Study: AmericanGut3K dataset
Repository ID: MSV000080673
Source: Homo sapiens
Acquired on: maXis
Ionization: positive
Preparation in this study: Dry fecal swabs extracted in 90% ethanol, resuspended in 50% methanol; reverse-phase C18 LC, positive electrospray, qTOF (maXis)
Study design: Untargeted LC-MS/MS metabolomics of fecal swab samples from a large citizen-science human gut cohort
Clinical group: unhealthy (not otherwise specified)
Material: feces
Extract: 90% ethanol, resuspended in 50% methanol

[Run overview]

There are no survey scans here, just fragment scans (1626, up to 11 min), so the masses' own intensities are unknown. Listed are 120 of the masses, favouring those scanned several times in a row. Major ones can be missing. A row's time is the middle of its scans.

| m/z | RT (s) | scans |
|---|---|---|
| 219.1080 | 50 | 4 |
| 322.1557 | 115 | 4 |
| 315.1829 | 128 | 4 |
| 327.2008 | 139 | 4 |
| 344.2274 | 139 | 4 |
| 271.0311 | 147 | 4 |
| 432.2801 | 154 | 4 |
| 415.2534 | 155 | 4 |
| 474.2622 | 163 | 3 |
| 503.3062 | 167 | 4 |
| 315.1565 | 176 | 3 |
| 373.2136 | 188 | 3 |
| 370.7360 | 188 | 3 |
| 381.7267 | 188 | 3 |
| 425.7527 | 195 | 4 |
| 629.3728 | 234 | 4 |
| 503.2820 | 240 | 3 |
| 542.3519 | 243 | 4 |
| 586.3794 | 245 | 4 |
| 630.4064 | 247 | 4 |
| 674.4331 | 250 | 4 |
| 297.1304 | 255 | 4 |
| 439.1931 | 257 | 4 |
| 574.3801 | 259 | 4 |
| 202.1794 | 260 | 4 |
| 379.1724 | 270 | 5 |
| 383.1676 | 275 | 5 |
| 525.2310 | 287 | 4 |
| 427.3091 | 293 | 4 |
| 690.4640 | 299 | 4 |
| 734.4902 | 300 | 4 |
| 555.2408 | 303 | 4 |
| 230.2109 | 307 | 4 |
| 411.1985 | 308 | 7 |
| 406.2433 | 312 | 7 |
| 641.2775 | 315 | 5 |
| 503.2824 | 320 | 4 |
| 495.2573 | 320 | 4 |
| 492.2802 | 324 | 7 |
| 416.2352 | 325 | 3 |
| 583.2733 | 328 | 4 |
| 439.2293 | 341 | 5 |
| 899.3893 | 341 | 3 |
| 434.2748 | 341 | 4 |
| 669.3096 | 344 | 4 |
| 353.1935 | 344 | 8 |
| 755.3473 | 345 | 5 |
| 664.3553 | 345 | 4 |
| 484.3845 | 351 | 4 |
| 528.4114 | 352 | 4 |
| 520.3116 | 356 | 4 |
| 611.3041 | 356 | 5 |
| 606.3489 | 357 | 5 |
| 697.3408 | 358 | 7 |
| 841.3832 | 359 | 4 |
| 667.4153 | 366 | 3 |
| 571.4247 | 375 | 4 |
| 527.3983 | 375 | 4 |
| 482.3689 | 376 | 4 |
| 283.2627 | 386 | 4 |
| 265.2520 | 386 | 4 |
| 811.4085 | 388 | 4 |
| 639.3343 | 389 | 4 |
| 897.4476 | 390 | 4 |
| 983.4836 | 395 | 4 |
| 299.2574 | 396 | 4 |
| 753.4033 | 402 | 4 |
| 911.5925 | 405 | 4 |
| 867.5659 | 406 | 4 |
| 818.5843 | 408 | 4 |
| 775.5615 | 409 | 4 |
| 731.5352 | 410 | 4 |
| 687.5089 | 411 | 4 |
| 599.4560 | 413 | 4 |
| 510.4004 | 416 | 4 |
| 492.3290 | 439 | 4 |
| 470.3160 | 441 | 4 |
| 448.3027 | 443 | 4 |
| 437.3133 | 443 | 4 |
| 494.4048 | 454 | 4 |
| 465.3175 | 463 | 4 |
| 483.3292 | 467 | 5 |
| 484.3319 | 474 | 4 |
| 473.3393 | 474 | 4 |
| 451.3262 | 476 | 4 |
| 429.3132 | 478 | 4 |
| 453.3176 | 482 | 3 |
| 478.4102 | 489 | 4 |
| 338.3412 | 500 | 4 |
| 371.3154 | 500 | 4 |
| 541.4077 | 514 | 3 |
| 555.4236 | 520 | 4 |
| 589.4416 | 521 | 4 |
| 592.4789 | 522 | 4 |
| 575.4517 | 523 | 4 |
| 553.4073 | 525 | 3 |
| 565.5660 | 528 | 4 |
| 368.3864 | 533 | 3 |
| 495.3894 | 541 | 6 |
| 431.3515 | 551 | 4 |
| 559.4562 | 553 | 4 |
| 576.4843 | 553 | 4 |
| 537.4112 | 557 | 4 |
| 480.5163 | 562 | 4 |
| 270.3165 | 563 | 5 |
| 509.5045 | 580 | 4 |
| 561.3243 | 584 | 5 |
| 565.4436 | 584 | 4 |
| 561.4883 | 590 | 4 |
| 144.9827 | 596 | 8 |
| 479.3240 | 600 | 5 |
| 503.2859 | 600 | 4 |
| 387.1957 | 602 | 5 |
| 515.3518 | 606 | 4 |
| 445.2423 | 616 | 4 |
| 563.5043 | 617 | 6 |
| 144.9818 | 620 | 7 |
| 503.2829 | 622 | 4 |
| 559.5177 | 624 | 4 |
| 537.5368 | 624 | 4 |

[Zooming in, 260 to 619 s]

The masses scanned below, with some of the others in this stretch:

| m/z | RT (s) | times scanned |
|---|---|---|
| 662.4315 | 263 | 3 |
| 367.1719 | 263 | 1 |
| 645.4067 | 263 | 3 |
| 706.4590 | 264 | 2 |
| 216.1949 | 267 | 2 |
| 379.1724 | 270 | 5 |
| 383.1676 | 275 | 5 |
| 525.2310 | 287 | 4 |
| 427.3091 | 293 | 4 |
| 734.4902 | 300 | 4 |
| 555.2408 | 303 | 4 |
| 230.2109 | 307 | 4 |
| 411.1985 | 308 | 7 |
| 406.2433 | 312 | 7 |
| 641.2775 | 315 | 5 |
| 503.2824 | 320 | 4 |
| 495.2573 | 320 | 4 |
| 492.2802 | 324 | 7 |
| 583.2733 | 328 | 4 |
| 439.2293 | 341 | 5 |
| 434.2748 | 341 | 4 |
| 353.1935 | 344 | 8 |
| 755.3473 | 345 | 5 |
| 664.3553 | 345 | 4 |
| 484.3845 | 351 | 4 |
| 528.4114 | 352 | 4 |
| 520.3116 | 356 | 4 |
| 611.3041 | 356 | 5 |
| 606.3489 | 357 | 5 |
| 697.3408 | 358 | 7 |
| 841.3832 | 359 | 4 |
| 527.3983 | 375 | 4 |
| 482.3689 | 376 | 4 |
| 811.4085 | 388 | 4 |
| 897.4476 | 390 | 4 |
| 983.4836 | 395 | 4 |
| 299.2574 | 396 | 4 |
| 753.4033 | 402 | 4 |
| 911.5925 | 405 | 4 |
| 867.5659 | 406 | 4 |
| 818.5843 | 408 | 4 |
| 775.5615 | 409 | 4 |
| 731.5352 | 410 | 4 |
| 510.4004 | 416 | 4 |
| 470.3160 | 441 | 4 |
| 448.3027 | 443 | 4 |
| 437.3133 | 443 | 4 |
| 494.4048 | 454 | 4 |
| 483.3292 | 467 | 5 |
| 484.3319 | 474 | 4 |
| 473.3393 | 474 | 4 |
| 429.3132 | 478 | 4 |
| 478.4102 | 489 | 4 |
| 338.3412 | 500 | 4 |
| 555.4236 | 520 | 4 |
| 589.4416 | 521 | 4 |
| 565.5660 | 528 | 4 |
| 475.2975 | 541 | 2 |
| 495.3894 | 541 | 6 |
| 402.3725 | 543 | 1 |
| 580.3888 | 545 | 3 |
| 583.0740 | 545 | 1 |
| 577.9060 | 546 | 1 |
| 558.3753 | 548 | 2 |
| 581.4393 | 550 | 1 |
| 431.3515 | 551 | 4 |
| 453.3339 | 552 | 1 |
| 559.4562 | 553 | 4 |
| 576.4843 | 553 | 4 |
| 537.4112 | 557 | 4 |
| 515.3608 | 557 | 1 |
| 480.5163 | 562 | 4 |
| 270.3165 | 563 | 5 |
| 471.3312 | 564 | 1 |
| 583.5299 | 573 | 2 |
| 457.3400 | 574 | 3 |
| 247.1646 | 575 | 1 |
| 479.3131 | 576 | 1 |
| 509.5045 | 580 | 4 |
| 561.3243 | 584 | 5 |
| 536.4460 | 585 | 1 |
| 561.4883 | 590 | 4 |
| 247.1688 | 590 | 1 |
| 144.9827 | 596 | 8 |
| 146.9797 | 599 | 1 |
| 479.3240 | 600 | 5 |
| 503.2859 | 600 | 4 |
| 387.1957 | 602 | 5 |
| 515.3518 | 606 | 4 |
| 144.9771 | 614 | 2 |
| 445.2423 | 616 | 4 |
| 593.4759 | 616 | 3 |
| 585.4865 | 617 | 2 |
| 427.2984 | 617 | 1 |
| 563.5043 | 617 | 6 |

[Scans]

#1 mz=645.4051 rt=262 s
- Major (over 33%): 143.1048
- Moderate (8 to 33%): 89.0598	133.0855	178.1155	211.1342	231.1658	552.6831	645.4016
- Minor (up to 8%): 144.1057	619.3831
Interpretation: The ion is C30H61O14+. This scan alone may not settle the call. Much of the strong signal is not assigned to this ion.

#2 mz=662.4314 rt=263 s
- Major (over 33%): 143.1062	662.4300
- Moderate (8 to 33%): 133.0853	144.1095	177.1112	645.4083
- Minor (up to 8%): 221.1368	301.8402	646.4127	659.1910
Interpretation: Tentatively CCCCCC(=O)OCCOCCOCCOCCOCCOCCOCCOCCOCCOCCOCCOCCO (C30H60O14, [M+NH4]+). Estimated probability 0.65.
Candidates for C30H60O14 [M+NH4]+, with the chance of each:
- CCCCCC(=O)OCCOCCOCCOCCOCCOCCOCCOCCOCCOCCOCCOCCO, p=0.65
- none of these, p=0.35
Assigned peaks:
- 133.0853: C6H13O3+
- 143.1062: C8H15O2+
- 221.1368: C10H21O5+
- 645.4083: C30H61O14+ loss of NH3
- 662.4300: C30H64NO14+ precursor

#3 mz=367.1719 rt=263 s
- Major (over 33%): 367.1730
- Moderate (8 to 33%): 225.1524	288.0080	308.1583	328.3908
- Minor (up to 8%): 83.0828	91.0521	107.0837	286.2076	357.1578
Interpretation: Tentative composition C17H28NaO7+. This scan alone may not settle the call.

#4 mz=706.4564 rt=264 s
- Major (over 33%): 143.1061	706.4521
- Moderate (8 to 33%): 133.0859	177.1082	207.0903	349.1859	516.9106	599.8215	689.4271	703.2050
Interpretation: Tentative composition C32H68NO15+. This scan alone may not settle the call. Estimated probability 0.82.
Assigned peaks:
- 133.0859: C6H13O3+
- 143.1061: C8H15O2+
- 349.1859: C16H29O8+
- 689.4271: C32H65O15+ loss of NH3
- 706.4521: C32H68NO15+ precursor

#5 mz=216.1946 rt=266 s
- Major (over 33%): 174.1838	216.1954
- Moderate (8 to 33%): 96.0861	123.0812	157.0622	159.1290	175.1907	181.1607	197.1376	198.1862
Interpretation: Likely formula C12H25NO2 ([M+H]+, ion C12H26NO2+). This scan alone may not settle the call. Estimated probability 0.91.
Candidates for C12H25NO2 [M+H]+, with the chance of each:
- CC(=O)NCCCCCCCCCCO (in silico), p=0.09
- CCCCCCCCN(CCO)C(C)=O (in silico), p=0.05
- none of these, p=0.86
Assigned peaks:
- 174.1838: C10H24NO+ loss of C2H2O
- 216.1954: C12H26NO2+ precursor

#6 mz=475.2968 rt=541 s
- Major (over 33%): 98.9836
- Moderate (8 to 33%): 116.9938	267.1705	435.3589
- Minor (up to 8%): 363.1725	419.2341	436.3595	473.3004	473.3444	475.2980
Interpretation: Tentative composition C28H44O4P+. This scan alone may not settle the call. Estimated probability 0.88.
Candidates for C28H43O4P [M+H]+, with the chance of each:
- CC(C)(C)CC(C)(C)c1ccc(OP(=O)(O)Oc2ccc(C(C)(C)CC(C)(C)C)cc2)cc1, p=0.12
- bis(2,4-ditert-butylphenyl) hydrogen phosphate, CC(C)(C)c1ccc(OP(=O)(O)Oc2ccc(C(C)(C)C)cc2C(C)(C)C)c(C(C)(C)C)c1, p=0.04
- none of these, p=0.84
Assigned peaks:
- 98.9836: H4O4P+
- 267.1705: C12H28O4P+
- 363.1725: C20H28O4P+
- 419.2341: C24H36O4P+ loss of C4H8
- 475.2980: C28H44O4P+ precursor

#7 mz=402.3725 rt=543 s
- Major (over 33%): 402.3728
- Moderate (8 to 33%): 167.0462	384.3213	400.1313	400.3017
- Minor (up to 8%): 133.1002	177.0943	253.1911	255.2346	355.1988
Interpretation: Tentative composition C27H48NO+. This scan alone may not settle the call.

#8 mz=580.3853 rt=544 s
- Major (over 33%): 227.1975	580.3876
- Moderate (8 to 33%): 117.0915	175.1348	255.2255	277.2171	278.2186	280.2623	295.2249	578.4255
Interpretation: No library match. No formula scored well. Small ions: 117.0915 C6H13O2+.

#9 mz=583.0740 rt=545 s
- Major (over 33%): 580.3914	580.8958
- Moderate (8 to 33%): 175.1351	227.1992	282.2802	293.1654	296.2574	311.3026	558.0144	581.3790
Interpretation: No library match. No formula scored well.

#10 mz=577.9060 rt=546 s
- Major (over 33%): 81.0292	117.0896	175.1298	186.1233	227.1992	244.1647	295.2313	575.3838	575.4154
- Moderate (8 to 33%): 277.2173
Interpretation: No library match. No formula scored well.

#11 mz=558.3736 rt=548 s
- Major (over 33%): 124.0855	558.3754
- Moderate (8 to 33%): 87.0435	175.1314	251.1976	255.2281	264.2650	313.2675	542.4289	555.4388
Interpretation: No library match. No formula scored well. Small ions: 87.0435 C4H7O2+.

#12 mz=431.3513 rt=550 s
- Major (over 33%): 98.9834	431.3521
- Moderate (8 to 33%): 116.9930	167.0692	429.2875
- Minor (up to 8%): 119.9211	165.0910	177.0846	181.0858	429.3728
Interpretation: Tentative composition C28H47O3+. This scan alone may not settle the call. Much of the strong signal is not assigned to this ion.

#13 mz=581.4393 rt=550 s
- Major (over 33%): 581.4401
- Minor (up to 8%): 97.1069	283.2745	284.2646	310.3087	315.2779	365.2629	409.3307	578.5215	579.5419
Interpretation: Tentative composition C32H62NaO7+. This scan alone may not settle the call.

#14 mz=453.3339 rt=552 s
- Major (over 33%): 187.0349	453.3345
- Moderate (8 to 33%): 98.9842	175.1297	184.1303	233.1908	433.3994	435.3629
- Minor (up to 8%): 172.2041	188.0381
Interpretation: Tentative composition C30H45O3+. This scan alone may not settle the call.

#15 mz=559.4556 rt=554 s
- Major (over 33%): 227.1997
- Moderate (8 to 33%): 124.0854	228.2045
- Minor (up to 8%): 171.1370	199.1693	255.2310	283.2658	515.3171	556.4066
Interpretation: Tentatively CCCCCCCCCCCC(=O)OCCOCCOCCOCCOC(=O)CCCCCCCCCCC or a related isomer (C32H62O7, [M+H]+). Estimated probability 0.66.
Assigned peaks:
- 199.1693: C12H23O2+
- 227.1997: C14H27O2+
- 255.2310: C16H31O2+

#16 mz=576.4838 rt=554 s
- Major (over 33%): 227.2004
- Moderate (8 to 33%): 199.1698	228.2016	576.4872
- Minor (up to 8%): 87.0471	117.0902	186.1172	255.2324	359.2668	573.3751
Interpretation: Appears at about the same time as scan 15, and together they fit one molecule, C32H62O7, as [M+H]+ there and [M+NH4]+ here. So this ion is probably C32H66NO7+.
Assigned peaks:
- 117.0902: C6H13O2+
- 199.1698: C12H23O2+
- 227.2004: C14H27O2+
- 255.2324: C16H31O2+
- 576.4872: C32H66NO7+ precursor

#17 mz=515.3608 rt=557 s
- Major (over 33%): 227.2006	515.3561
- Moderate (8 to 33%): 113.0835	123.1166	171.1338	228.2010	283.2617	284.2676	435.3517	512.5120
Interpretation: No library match. No formula scored well. Small ions: 123.1166 C9H15+.

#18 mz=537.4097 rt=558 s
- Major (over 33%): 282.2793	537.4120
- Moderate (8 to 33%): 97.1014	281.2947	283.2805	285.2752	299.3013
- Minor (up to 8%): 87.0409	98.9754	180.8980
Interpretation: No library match. No formula scored well. Small ions: 97.1014 C7H13+.

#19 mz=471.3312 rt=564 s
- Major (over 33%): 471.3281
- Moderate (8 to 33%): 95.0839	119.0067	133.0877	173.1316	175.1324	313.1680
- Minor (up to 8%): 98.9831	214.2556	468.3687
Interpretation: Tentative composition C26H47O7+.

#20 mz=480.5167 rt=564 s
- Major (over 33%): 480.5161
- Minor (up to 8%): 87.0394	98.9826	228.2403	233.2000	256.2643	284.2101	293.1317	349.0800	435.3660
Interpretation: Tentative composition C32H66NO+. This scan alone may not settle the call.

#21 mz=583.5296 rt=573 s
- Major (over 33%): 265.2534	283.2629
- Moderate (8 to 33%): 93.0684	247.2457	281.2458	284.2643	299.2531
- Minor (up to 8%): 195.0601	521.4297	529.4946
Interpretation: Likely formula C36H70O5 ([M+H]+, ion C36H71O5+). Estimated probability 0.80.
Candidates for C36H70O5 [M+H]+, with the chance of each:
- 12-(12-hydroxyoctadecanoyloxy)octadecanoic acid, CCCCCCC(O)CCCCCCCCCCC(=O)OC(CCCCCC)CCCCCCCCCCC(=O)O, p=0.14
- 12-(7-hydroxyoctadecanoyloxy)octadecanoic acid, CCCCCCCCCCCC(O)CCCCCC(=O)OC(CCCCCC)CCCCCCCCCCC(=O)O, p=0.10
- 2-(2-hexadecanoyloxyethoxy)ethyl hexadecanoate, CCCCCCCCCCCCCCCC(=O)OCCOCCOC(=O)CCCCCCCCCCCCCCC, p=0.04
- none of these, p=0.72
Assigned peaks:
- 265.2534: C18H33O+
- 281.2458: C18H33O2+
- 283.2629: C18H35O2+
- 529.4946: C36H65O2+ loss of 3 H2O

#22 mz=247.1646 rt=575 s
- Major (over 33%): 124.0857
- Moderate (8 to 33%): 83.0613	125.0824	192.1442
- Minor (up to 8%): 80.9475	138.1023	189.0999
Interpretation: Tentative composition C12H19N6+. Estimated probability 0.85.
Assigned peaks:
- 124.0857: C6H10N3+
- 125.0824: C5H9N4+
- 138.1023: C7H12N3+

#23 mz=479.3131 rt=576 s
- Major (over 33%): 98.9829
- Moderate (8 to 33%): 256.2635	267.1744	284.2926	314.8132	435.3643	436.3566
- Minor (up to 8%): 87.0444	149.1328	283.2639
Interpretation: Tentative composition C24H48O7P+. Estimated probability 0.66.
Assigned peaks:
- 87.0444: C4H7O2+
- 98.9829: H4O4P+
- 149.1328: C11H17+
- 283.2639: C18H35O2+

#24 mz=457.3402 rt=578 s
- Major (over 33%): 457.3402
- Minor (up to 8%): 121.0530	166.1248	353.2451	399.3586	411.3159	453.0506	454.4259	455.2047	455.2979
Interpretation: Tentative composition C28H45N2O3+. This scan alone may not settle the call.

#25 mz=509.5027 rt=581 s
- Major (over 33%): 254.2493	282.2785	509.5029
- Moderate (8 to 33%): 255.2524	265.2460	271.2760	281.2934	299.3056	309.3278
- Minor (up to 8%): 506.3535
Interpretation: Tentative composition C32H65N2O2+. This scan alone may not settle the call.

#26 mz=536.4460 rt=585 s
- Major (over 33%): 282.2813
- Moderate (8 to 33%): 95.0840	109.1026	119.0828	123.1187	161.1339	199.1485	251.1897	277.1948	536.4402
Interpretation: Tentative composition C36H58NO2+. Another ion of the same compound would help confirm this.

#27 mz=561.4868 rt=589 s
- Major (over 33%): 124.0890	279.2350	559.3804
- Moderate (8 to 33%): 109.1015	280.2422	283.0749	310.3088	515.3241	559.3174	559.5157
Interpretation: Tentative composition C36H65O4+.

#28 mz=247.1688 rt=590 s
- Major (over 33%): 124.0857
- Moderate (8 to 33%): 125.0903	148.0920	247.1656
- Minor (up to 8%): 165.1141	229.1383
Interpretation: The ion is C16H23O2+. This scan alone may not settle the call. Much of the strong signal is not assigned to this ion.

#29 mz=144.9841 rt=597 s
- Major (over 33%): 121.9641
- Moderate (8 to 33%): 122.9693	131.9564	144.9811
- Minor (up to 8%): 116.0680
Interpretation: Reads as inorganic or metal-containing ion. This scan alone may not settle the call. Estimated probability 0.66.

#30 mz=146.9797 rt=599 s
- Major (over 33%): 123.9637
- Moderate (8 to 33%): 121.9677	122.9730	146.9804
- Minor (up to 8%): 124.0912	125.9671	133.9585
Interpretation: Reads as inorganic or metal-containing ion. Estimated probability 0.80.

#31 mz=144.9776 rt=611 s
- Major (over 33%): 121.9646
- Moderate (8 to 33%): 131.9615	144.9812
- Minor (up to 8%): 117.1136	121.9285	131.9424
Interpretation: Reads as inorganic or metal-containing ion. This scan alone may not settle the call. Estimated probability 0.72.

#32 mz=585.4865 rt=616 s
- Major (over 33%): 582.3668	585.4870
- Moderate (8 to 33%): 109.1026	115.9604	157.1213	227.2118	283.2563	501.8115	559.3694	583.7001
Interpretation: Tentative composition C36H66NaO4+. Another ion of the same compound would help confirm this. Much of the strong signal is not assigned to this ion.

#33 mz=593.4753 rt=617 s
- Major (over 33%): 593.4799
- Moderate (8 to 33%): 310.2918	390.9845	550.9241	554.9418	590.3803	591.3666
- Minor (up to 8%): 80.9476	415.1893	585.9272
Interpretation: Tentative composition C36H65O6+. This scan alone may not settle the call.

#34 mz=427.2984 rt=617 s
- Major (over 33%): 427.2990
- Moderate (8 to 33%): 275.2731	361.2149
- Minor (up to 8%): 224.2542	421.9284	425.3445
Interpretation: Tentative composition C23H43N2O3S+. This scan alone may not settle the call.

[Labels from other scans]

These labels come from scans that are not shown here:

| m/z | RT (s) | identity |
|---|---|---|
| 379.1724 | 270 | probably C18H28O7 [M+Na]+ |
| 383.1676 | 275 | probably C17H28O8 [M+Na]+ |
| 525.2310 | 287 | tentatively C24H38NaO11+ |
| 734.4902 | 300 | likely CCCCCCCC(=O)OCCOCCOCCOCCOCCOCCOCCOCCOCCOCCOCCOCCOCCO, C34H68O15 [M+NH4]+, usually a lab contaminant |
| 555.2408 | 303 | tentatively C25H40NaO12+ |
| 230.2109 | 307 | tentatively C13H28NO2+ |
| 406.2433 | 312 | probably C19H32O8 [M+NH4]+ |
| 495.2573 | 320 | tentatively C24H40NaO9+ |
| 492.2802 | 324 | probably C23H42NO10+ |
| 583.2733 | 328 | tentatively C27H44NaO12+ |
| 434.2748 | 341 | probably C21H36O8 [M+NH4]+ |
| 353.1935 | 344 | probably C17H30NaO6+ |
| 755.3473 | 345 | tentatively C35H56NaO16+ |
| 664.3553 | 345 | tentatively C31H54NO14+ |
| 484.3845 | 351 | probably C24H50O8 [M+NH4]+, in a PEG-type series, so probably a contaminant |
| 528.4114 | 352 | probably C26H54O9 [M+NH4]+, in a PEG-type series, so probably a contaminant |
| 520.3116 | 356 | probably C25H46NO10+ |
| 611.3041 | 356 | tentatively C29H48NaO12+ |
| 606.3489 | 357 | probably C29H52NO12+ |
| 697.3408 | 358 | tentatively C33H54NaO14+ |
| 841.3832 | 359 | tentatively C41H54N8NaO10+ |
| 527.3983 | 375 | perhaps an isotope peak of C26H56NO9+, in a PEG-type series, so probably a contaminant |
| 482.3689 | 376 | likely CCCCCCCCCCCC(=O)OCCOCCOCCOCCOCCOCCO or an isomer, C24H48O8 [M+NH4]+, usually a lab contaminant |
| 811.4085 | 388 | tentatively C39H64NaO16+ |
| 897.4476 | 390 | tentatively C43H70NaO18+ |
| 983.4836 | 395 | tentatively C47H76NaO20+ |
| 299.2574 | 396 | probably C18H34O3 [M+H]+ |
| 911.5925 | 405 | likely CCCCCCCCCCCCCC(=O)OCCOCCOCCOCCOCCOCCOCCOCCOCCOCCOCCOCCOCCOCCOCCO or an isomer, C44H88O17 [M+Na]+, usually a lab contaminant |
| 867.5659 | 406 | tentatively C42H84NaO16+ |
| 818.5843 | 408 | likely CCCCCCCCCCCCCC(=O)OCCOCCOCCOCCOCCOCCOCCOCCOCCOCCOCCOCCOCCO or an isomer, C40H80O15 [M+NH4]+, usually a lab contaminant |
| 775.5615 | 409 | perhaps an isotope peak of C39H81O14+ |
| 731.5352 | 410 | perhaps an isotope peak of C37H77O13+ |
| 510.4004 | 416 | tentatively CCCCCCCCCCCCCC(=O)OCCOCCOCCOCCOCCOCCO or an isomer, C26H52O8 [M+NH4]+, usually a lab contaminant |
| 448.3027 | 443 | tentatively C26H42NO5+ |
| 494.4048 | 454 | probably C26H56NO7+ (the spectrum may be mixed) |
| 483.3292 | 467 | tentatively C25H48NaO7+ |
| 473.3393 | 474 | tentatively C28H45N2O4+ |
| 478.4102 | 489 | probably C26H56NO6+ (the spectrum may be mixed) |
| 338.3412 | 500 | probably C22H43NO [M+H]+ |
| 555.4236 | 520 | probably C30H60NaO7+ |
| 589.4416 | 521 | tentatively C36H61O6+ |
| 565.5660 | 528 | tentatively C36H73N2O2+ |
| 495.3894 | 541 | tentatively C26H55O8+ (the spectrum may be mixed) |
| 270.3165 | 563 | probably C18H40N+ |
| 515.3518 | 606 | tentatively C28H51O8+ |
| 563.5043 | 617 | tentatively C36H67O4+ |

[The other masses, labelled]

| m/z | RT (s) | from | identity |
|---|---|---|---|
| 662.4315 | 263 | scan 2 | tentatively CCCCCC(=O)OCCOCCOCCOCCOCCOCCOCCOCCOCCOCCOCCOCCO, C30H60O14 [M+NH4]+, usually a lab contaminant |
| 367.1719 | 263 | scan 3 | tentatively C17H28NaO7+ |
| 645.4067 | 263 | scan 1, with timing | probably [M+H]+ of the molecule that gives 662.4315 (C30H60O14), usually a lab contaminant |
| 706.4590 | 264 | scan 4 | tentatively C32H68NO15+ |
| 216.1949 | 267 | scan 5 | probably C12H25NO2 [M+H]+ |
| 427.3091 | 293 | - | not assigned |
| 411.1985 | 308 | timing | probably [M+Na]+ of the molecule that gives 406.2433 (C19H32O8) |
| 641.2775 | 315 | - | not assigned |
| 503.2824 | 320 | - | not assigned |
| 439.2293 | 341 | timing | probably [M+Na]+ of the molecule that gives 434.2748 (C21H36O8) |
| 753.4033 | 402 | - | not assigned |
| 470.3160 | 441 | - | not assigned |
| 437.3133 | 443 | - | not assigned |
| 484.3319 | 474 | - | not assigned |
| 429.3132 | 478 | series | likely an ethoxylated polymer, in a series with steps of C2H4O |
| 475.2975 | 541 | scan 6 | tentatively C28H44O4P+ |
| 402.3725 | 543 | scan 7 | tentatively C27H48NO+ |
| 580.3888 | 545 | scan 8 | not assigned |
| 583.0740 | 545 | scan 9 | not assigned |
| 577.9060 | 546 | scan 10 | not assigned |
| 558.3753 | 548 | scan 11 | not assigned |
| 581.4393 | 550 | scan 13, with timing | probably [M+Na]+ of the molecule that gives 559.4562 (C32H62O7), usually a lab contaminant |
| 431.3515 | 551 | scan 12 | tentatively C28H47O3+ (the spectrum may be mixed) |
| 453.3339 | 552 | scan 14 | tentatively C30H45O3+ |
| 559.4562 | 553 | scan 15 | tentatively CCCCCCCCCCCC(=O)OCCOCCOCCOCCOC(=O)CCCCCCCCCCC or an isomer, C32H62O7 [M+H]+, usually a lab contaminant |
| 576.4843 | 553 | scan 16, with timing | probably [M+NH4]+ of the molecule that gives 559.4562 (C32H62O7), usually a lab contaminant |
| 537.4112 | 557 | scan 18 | not assigned |
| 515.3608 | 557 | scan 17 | not assigned |
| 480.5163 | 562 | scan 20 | tentatively C32H66NO+ |
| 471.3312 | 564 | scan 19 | tentatively C26H47O7+ |
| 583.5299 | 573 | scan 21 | probably C36H70O5 [M+H]+ |
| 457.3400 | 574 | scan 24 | tentatively C28H45N2O3+ |
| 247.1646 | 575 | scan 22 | tentatively C12H19N6+ |
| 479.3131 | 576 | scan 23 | tentatively C24H48O7P+ |
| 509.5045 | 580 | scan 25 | tentatively C32H65N2O2+ |
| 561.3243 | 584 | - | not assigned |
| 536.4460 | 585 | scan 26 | tentatively C36H58NO2+ |
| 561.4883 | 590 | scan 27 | tentatively C36H65O4+ |
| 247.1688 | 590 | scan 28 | probably C16H23O2+ (the spectrum may be mixed) |
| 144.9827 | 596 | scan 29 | probably an inorganic or metal-containing ion |
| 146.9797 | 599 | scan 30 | probably an inorganic or metal-containing ion |
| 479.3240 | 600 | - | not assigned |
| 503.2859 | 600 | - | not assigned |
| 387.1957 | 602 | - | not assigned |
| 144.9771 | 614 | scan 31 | probably an inorganic or metal-containing ion |
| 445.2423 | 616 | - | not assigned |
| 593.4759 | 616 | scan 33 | tentatively C36H65O6+ |
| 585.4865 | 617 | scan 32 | tentatively C36H66NaO4+ (the spectrum may be mixed) |
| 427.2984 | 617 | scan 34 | tentatively C23H43N2O3S+ |

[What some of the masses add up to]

- At 263 s, 2 masses probably come from one molecule, tentatively CCCCCC(=O)OCCOCCOCCOCCOCCOCCOCCOCCOCCOCCOCCOCCO (C30H60O14), usually a lab contaminant: 662.4315 [M+NH4]+ and 645.4067 [M+H]+.
- At 312 s, 2 masses probably come from one molecule, C19H32O8: 406.2433 [M+NH4]+ and 411.1985 [M+Na]+.
- At 341 s, 2 masses probably come from one molecule, C21H36O8: 434.2748 [M+NH4]+ and 439.2293 [M+Na]+.
- At 553 s, 3 masses probably come from one molecule, tentatively CCCCCCCCCCCC(=O)OCCOCCOCCOCCOC(=O)CCCCCCCCCCC or an isomer (C32H62O7), usually a lab contaminant: 559.4562 [M+H]+, 581.4393 [M+Na]+ and 576.4843 [M+NH4]+.